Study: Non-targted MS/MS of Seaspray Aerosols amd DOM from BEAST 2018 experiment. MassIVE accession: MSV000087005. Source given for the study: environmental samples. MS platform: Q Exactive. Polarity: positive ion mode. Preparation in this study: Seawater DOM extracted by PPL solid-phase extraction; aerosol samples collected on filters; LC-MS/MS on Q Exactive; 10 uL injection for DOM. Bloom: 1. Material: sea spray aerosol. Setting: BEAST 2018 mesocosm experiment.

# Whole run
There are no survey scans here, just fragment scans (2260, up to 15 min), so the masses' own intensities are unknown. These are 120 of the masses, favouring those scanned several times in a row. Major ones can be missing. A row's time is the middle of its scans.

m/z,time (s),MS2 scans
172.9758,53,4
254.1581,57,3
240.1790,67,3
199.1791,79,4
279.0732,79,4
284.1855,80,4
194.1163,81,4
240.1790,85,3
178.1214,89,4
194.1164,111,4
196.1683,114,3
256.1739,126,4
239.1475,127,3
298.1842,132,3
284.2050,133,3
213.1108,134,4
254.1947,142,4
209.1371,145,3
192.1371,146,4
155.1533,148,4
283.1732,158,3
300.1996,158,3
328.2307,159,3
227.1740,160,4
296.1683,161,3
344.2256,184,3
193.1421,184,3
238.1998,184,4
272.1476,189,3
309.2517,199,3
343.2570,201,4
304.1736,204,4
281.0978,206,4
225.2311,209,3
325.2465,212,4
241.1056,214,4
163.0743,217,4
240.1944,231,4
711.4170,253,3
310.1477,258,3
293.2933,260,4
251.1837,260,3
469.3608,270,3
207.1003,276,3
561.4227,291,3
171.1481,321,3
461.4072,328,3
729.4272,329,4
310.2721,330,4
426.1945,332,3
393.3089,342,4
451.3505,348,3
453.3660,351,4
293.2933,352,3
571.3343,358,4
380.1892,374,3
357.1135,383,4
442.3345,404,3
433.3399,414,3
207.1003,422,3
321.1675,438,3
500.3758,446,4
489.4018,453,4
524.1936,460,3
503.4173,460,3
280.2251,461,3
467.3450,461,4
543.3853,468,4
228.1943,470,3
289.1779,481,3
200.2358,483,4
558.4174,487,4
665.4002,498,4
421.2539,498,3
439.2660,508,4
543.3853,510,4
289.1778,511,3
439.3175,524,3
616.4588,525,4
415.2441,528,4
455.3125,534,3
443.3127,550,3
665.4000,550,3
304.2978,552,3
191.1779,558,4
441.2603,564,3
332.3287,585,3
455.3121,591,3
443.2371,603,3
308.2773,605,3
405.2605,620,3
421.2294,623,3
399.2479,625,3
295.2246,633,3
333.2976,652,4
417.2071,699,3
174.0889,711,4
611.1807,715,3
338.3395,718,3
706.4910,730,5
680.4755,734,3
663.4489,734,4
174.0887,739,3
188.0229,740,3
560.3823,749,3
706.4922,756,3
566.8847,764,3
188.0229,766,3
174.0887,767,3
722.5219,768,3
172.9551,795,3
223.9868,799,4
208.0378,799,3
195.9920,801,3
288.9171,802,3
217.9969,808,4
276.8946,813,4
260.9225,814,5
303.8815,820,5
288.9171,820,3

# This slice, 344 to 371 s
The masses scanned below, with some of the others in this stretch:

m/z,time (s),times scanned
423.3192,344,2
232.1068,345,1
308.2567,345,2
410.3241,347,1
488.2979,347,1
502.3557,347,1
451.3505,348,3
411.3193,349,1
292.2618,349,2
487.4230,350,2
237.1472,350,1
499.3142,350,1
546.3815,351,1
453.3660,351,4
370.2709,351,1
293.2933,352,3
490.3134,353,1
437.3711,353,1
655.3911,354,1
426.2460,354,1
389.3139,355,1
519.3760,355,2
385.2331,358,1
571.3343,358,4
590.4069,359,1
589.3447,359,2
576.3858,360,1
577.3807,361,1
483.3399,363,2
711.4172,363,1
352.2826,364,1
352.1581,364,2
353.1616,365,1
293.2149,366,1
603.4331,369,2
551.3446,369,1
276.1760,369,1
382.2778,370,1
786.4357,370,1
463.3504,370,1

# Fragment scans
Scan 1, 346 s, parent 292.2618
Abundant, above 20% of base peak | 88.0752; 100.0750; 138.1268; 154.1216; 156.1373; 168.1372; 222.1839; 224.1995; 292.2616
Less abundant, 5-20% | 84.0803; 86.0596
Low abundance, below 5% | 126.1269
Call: Composition C19H34NO+; not identified further.
Peak formulas, by exact mass: 292.2616 = C19H34NO+ (precursor) | 224.1995 = C14H26NO+ (C5H8 lost) | 222.1839 = C14H24NO+ (C5H10 lost) | 168.1372 = C10H18NO+ | 156.1373 = C9H18NO+ | 154.1216 = C9H16NO+ | 138.1268 = C9H16N+ | 126.1269 = C8H16N+ | 100.0750 = C5H10NO+ | 88.0752 = C4H10NO+ | 86.0596 = C4H8NO+ | 84.0803 = C5H10N+

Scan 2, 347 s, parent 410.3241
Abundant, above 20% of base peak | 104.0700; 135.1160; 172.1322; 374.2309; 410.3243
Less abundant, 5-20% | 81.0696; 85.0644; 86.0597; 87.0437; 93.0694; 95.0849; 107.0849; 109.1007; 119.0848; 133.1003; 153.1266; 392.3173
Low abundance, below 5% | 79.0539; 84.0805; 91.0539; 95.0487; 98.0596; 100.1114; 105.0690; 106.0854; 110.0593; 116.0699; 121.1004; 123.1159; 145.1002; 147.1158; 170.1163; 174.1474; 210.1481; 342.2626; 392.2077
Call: Small ions: 172.1322 C9H18NO2+, 170.1163 C9H16NO2+, 153.1266 C10H17O+, 147.1158 C11H15+, 145.1002 C11H13+, 135.1160 C10H15+, 133.1003 C10H13+, 123.1159 C9H15+, 121.1004 C9H13+, 119.0848 C9H11+, 116.0699 C5H10NO2+, 110.0593 C6H8NO+, 109.1007 C8H13+, 107.0849 C8H11+, 106.0854 C4H12NO2+, 105.0690 C8H9+, 104.0700 C4H10NO2+, 98.0596 C5H8NO+, 95.0849 C7H11+, 95.0487 C6H7O+, 93.0694 C7H9+, 91.0539 C7H7+, 87.0437 C4H7O2+, 86.0597 C4H8NO+, 85.0644 C5H9O+, 84.0805 C5H10N+, 81.0696 C6H9+, 79.0539 C6H7+.

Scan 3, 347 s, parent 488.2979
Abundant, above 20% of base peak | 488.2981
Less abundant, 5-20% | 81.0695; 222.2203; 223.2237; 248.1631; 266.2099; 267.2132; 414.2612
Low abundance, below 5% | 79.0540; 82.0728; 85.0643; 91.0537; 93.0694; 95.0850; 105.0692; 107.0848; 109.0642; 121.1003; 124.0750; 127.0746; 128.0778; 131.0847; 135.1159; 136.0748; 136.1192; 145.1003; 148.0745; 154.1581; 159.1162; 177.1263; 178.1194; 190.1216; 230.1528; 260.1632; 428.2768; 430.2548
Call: Mass differences fit C2H4O2 to 428.2768. Small ions: 159.1162 C12H15+, 154.1581 C10H20N+, 145.1003 C11H13+, 136.0748 C8H10NO+, 135.1159 C10H15+, 131.0847 C10H11+, 127.0746 C7H11O2+, 124.0750 C7H10NO+, 121.1003 C9H13+, 109.0642 C7H9O+, 107.0848 C8H11+, 105.0692 C8H9+, 95.0850 C7H11+, 93.0694 C7H9+, 91.0537 C7H7+, 85.0643 C5H9O+, 81.0695 C6H9+, 79.0540 C6H7+.

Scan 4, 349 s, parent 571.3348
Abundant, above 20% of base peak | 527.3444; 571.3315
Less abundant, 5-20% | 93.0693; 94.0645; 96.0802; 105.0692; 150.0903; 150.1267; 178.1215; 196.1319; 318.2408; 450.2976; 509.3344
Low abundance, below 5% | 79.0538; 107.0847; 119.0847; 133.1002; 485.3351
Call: C32H47N2O7+; most likely C32H46N2O7 as [M+H]+. No structure assigned.
Peak formulas, by exact mass: 571.3315 = C32H47N2O7+ (precursor) | 527.3444 = C31H47N2O5+ (CO2 lost) | 509.3344 = C31H45N2O4+ (CH2O3 lost) | 485.3351 = C29H45N2O4+ (C3H2O3 lost) | 450.2976 = C29H40NO3+ | 318.2408 = C20H32NO2+ | 196.1319 = C11H18NO2+ | 178.1215 = C11H16NO+ | 150.1267 = C10H16N+ | 150.0903 = C9H12NO+ | 133.1002 = C10H13+ | 119.0847 = C9H11+ | 107.0847 = C8H11+ | 105.0692 = C8H9+ | 96.0802 = C6H10N+ | 94.0645 = C6H8N+ | 93.0693 = C7H9+ | 79.0538 = C6H7+

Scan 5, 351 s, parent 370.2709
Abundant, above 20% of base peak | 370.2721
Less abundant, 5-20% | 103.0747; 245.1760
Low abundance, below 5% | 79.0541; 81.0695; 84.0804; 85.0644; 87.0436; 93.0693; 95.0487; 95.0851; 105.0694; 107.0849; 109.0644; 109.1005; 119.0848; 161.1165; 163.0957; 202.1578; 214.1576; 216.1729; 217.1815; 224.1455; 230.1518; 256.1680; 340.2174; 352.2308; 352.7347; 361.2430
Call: Ranked ion formulas (unconfirmed): C24H36NO2+, score 0.62. Assuming C24H36NO2+: assigned product ions: 256.1680 C17H22NO+, 230.1518 C15H20NO+, 216.1729 C15H22N+, 214.1576 C15H20N+, 202.1578 C14H20N+, 119.0848 C9H11+, 109.1005 C8H13+, 109.0644 C7H9O+, 107.0849 C8H11+, 105.0694 C8H9+, 103.0747 C5H11O2+, 95.0851 C7H11+, 95.0487 C6H7O+, 93.0693 C7H9+, 87.0436 C4H7O2+, 85.0644 C5H9O+, 84.0804 C5H10N+, 81.0695 C6H9+, 79.0541 C6H7+.

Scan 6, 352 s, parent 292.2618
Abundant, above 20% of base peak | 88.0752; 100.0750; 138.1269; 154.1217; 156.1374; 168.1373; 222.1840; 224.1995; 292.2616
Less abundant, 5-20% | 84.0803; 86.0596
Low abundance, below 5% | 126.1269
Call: Composition C19H34NO+; not identified further.
Peak formulas, by exact mass: 292.2616 = C19H34NO+ (precursor) | 224.1995 = C14H26NO+ (C5H8 lost) | 222.1840 = C14H24NO+ (C5H10 lost) | 168.1373 = C10H18NO+ | 156.1374 = C9H18NO+ | 154.1217 = C9H16NO+ | 138.1269 = C9H16N+ | 126.1269 = C8H16N+ | 100.0750 = C5H10NO+ | 88.0752 = C4H10NO+ | 86.0596 = C4H8NO+ | 84.0803 = C5H10N+

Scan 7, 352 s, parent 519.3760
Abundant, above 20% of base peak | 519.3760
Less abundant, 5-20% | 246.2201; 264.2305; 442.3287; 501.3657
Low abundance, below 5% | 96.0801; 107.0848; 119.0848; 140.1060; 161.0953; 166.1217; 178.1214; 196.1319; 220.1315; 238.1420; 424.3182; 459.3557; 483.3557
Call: Composition C30H51N2O5+; not identified further.
Peak formulas, by exact mass: 519.3760 = C30H51N2O5+ (precursor) | 501.3657 = C30H49N2O4+ (H2O lost) | 483.3557 = C30H47N2O3+ (2 H2O lost) | 459.3557 = C28H47N2O3+ (C2H4O2 lost) | 442.3287 = C28H44NO3+ (C2H7NO2 lost) | 424.3182 = C28H42NO2+ | 264.2305 = C17H30NO+ | 246.2201 = C17H28N+ | 238.1420 = C13H20NO3+ | 220.1315 = C13H18NO2+ | 196.1319 = C11H18NO2+ | 178.1214 = C11H16NO+ | 166.1217 = C10H16NO+ | 161.0953 = C11H13O+ | 140.1060 = C8H14NO+ | 119.0848 = C9H11+ | 107.0848 = C8H11+ | 96.0801 = C6H10N+

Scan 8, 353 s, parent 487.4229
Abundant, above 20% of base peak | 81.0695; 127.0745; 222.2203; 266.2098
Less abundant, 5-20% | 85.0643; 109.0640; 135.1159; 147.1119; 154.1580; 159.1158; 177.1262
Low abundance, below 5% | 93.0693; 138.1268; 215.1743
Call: Ranked ion formulas (unconfirmed): C31H55N2O2+, score 0.65. If right, neutral C31H54N2O2, [M+H]+. Assuming C31H55N2O2+: assigned product ions: 266.2098 C16H28NO2+, 222.2203 C15H28N+, 215.1743 C11H23N2O2+, 177.1262 C12H17O+, 159.1158 C12H15+, 154.1580 C10H20N+, 147.1119 C6H15N2O2+, 138.1268 C9H16N+, 135.1159 C10H15+, 127.0745 C7H11O2+, 109.0640 C7H9O+, 93.0693 C7H9+, 85.0643 C5H9O+, 81.0695 C6H9+.

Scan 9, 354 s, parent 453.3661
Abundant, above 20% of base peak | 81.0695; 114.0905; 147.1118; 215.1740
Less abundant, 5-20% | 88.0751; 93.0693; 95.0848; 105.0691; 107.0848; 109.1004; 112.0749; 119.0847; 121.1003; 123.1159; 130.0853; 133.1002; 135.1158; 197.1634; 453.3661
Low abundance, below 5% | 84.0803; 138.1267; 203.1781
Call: Composition C26H49N2O4+; not identified further.
Peak formulas, by exact mass: 453.3661 = C26H49N2O4+ (precursor) | 215.1740 = C11H23N2O2+ | 203.1781 = C15H23+ | 197.1634 = C11H21N2O+ | 147.1118 = C6H15N2O2+ | 138.1267 = C9H16N+ | 135.1158 = C10H15+ | 133.1002 = C10H13+ | 130.0853 = C6H12NO2+ | 123.1159 = C9H15+ | 121.1003 = C9H13+ | 119.0847 = C9H11+ | 114.0905 = C6H12NO+ | 112.0749 = C6H10NO+ | 109.1004 = C8H13+ | 107.0848 = C8H11+ | 105.0691 = C8H9+ | 95.0848 = C7H11+ | 93.0693 = C7H9+ | 88.0751 = C4H10NO+ | 84.0803 = C5H10N+ | 81.0695 = C6H9+

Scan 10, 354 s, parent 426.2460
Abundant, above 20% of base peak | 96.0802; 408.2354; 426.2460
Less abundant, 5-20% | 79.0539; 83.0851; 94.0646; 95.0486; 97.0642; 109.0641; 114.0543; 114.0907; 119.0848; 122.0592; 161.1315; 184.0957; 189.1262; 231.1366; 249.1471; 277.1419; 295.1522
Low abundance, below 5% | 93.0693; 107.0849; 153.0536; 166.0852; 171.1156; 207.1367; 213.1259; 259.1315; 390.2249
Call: Composition C22H36NO7+; not identified further.
Peak formulas, by exact mass: 426.2460 = C22H36NO7+ (precursor) | 408.2354 = C22H34NO6+ (H2O lost) | 390.2249 = C22H32NO5+ (2 H2O lost) | 295.1522 = C16H23O5+ | 277.1419 = C16H21O4+ | 249.1471 = C15H21O3+ | 231.1366 = C15H19O2+ | 213.1259 = C15H17O+ | 207.1367 = C13H19O2+ | 189.1262 = C13H17O+ | 184.0957 = C9H14NO3+ | 171.1156 = C13H15+ | 166.0852 = C9H12NO2+ | 161.1315 = C12H17+ | 153.0536 = C8H9O3+ | 122.0592 = C7H8NO+ | 119.0848 = C9H11+ | 114.0907 = C6H12NO+ | 114.0543 = C5H8NO2+ | 109.0641 = C7H9O+ | 107.0849 = C8H11+ | 97.0642 = C6H9O+ | 96.0802 = C6H10N+ | 95.0486 = C6H7O+ | 94.0646 = C6H8N+ | 93.0693 = C7H9+ | 83.0851 = C6H11+ | 79.0539 = C6H7+

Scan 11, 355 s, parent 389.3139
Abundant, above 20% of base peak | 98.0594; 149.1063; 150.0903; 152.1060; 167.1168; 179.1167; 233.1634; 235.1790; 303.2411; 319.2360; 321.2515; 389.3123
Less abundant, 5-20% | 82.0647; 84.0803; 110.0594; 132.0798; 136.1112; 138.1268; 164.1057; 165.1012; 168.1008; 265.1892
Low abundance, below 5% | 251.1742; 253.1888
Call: Ranked ion formulas (unconfirmed): C24H41N2O2+, score 0.66. If right, neutral C24H40N2O2, [M+H]+. Assuming C24H41N2O2+: assigned product ions: 321.2515 C19H33N2O2+, 319.2360 C19H31N2O2+, 303.2411 C19H31N2O+, 265.1892 C15H25N2O2+, 253.1888 C14H25N2O2+, 251.1742 C14H23N2O2+, 235.1790 C14H23N2O+, 233.1634 C14H21N2O+, 179.1167 C10H15N2O+, 168.1008 C9H14NO2+, 167.1168 C9H15N2O+, 165.1012 C9H13N2O+, 164.1057 C10H14NO+, 152.1060 C9H14NO+, 150.0903 C9H12NO+, 149.1063 C9H13N2+, 138.1268 C9H16N+, 136.1112 C9H14N+, 132.0798 C9H10N+, 110.0594 C6H8NO+, 98.0594 C5H8NO+, 84.0803 C5H10N+, 82.0647 C5H8N+. Mass differences fit C5H8 to 321.2515.

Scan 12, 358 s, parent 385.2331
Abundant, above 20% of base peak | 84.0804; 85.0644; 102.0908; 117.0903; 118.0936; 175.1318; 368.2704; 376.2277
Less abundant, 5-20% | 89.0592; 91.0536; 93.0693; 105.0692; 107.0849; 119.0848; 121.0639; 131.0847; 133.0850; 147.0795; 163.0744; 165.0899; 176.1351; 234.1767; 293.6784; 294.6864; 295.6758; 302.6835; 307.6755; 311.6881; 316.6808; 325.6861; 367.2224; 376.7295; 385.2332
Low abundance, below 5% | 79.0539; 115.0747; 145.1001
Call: Small ions: 165.0899 C10H13O2+, 133.0850 C6H13O3+, 131.0847 C10H11+, 121.0639 C8H9O+, 119.0848 C9H11+, 117.0903 C6H13O2+, 107.0849 C8H11+, 105.0692 C8H9+, 102.0908 C5H12NO+, 93.0693 C7H9+, 91.0536 C7H7+, 89.0592 C4H9O2+, 85.0644 C5H9O+, 84.0804 C5H10N+.

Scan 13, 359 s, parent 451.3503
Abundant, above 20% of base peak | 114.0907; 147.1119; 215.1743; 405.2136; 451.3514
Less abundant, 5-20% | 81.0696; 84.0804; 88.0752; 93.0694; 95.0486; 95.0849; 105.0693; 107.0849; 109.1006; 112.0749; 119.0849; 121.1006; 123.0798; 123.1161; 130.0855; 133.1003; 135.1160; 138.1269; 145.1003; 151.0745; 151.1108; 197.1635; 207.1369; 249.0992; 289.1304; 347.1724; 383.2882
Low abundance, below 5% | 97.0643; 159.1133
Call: Tentative composition C26H47N2O4+.
Peak formulas, by exact mass: 451.3514 = C26H47N2O4+ (precursor) | 383.2882 = C21H39N2O4+ (C5H8 lost) | 215.1743 = C11H23N2O2+ | 207.1369 = C13H19O2+ | 197.1635 = C11H21N2O+ | 151.1108 = C10H15O+ | 151.0745 = C9H11O2+ | 147.1119 = C6H15N2O2+ | 145.1003 = C11H13+ | 138.1269 = C9H16N+ | 135.1160 = C10H15+ | 133.1003 = C10H13+ | 130.0855 = C6H12NO2+ | 123.1161 = C9H15+ | 123.0798 = C8H11O+ | 121.1006 = C9H13+ | 119.0849 = C9H11+ | 114.0907 = C6H12NO+ | 112.0749 = C6H10NO+ | 109.1006 = C8H13+ | 107.0849 = C8H11+ | 105.0693 = C8H9+ | 97.0643 = C6H9O+ | 95.0849 = C7H11+ | 95.0486 = C6H7O+ | 93.0694 = C7H9+ | 88.0752 = C4H10NO+ | 84.0804 = C5H10N+ | 81.0696 = C6H9+

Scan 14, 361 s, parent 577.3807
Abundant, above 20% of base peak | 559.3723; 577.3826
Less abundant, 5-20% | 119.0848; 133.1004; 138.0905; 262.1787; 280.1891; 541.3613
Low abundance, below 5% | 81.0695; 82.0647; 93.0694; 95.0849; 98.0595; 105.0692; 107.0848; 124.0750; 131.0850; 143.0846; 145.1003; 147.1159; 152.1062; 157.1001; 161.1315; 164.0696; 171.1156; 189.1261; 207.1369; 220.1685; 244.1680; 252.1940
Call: Composition C32H53N2O7+; not identified further.
Peak formulas, by exact mass: 577.3826 = C32H53N2O7+ (precursor) | 541.3613 = C32H49N2O5+ (2 H2O lost) | 280.1891 = C16H26NO3+ | 262.1787 = C16H24NO2+ | 252.1940 = C15H26NO2+ | 244.1680 = C16H22NO+ | 220.1685 = C14H22NO+ | 207.1369 = C13H19O2+ | 189.1261 = C13H17O+ | 171.1156 = C13H15+ | 164.0696 = C9H10NO2+ | 161.1315 = C12H17+ | 157.1001 = C12H13+ | 152.1062 = C9H14NO+ | 147.1159 = C11H15+ | 145.1003 = C11H13+ | 143.0846 = C11H11+ | 138.0905 = C8H12NO+ | 133.1004 = C10H13+ | 131.0850 = C10H11+ | 124.0750 = C7H10NO+ | 119.0848 = C9H11+ | 107.0848 = C8H11+ | 105.0692 = C8H9+ | 98.0595 = C5H8NO+ | 95.0849 = C7H11+ | 93.0694 = C7H9+ | 82.0647 = C5H8N+ | 81.0695 = C6H9+

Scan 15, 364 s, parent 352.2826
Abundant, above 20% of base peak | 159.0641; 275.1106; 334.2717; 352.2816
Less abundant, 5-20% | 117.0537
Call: Mass differences fit H2O to 334.2717. Small ions: 117.0537 C5H9O3+.

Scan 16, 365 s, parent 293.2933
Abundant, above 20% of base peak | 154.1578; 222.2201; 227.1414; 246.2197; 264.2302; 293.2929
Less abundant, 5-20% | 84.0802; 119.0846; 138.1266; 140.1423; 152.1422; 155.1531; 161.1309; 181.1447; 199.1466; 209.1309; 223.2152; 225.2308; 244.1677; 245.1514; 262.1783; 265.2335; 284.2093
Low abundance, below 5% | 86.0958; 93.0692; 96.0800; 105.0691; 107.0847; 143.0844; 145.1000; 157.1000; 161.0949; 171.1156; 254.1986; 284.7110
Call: Small ions: 155.1531 C9H19N2+, 154.1578 C10H20N+, 152.1422 C10H18N+, 140.1423 C9H18N+, 138.1266 C9H16N+, 84.0802 C5H10N+.

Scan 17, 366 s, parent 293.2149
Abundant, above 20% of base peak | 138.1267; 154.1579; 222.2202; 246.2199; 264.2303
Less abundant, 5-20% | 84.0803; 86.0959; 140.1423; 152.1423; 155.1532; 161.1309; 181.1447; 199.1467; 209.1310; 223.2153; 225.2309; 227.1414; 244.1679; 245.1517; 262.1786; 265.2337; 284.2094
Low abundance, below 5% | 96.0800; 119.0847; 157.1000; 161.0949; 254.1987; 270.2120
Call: Small ions: 86.0959 C5H12N+, 84.0803 C5H10N+.

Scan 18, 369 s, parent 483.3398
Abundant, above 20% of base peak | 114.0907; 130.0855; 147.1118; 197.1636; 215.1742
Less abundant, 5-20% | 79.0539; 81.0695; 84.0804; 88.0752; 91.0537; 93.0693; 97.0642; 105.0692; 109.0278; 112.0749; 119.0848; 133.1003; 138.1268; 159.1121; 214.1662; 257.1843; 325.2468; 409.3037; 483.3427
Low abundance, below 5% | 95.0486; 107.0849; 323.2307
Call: Tentative composition C26H47N2O6+.
Peak formulas, by exact mass: 483.3427 = C26H47N2O6+ (precursor) | 409.3037 = C23H41N2O4+ (C3H6O2 lost) | 325.2468 = C18H33N2O3+ | 323.2307 = C18H31N2O3+ | 257.1843 = C13H25N2O3+ | 215.1742 = C11H23N2O2+ | 197.1636 = C11H21N2O+ | 159.1121 = C7H15N2O2+ | 147.1118 = C6H15N2O2+ | 138.1268 = C9H16N+ | 133.1003 = C10H13+ | 130.0855 = C6H12NO2+ | 119.0848 = C9H11+ | 114.0907 = C6H12NO+ | 112.0749 = C6H10NO+ | 109.0278 = C6H5O2+ | 107.0849 = C8H11+ | 105.0692 = C8H9+ | 97.0642 = C6H9O+ | 95.0486 = C6H7O+ | 93.0693 = C7H9+ | 91.0537 = C7H7+ | 88.0752 = C4H10NO+ | 84.0804 = C5H10N+ | 81.0695 = C6H9+ | 79.0539 = C6H7+

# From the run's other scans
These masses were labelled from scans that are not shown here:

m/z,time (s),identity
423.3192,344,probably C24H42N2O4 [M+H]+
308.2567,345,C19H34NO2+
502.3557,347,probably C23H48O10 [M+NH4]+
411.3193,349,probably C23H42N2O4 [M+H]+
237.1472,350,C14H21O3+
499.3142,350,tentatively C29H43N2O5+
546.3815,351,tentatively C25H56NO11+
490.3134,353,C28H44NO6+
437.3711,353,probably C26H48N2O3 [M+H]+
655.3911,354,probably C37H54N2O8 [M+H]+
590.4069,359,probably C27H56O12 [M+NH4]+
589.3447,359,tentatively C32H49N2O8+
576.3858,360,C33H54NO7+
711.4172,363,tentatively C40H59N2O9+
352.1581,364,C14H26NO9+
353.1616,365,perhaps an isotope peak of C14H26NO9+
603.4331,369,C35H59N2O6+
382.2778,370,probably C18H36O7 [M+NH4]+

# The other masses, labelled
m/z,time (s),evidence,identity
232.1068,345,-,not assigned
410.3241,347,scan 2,not assigned
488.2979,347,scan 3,not assigned
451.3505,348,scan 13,tentatively C26H47N2O4+
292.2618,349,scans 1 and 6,C19H34NO+
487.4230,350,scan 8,not assigned
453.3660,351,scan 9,C26H49N2O4+
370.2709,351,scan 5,not assigned
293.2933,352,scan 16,not assigned
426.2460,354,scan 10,C22H36NO7+
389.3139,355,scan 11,not assigned
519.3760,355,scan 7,C30H51N2O5+
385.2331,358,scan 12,not assigned
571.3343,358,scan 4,probably C32H46N2O7 [M+H]+
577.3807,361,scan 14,C32H53N2O7+
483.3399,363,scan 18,tentatively C26H47N2O6+
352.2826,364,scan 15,not assigned
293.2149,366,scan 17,not assigned
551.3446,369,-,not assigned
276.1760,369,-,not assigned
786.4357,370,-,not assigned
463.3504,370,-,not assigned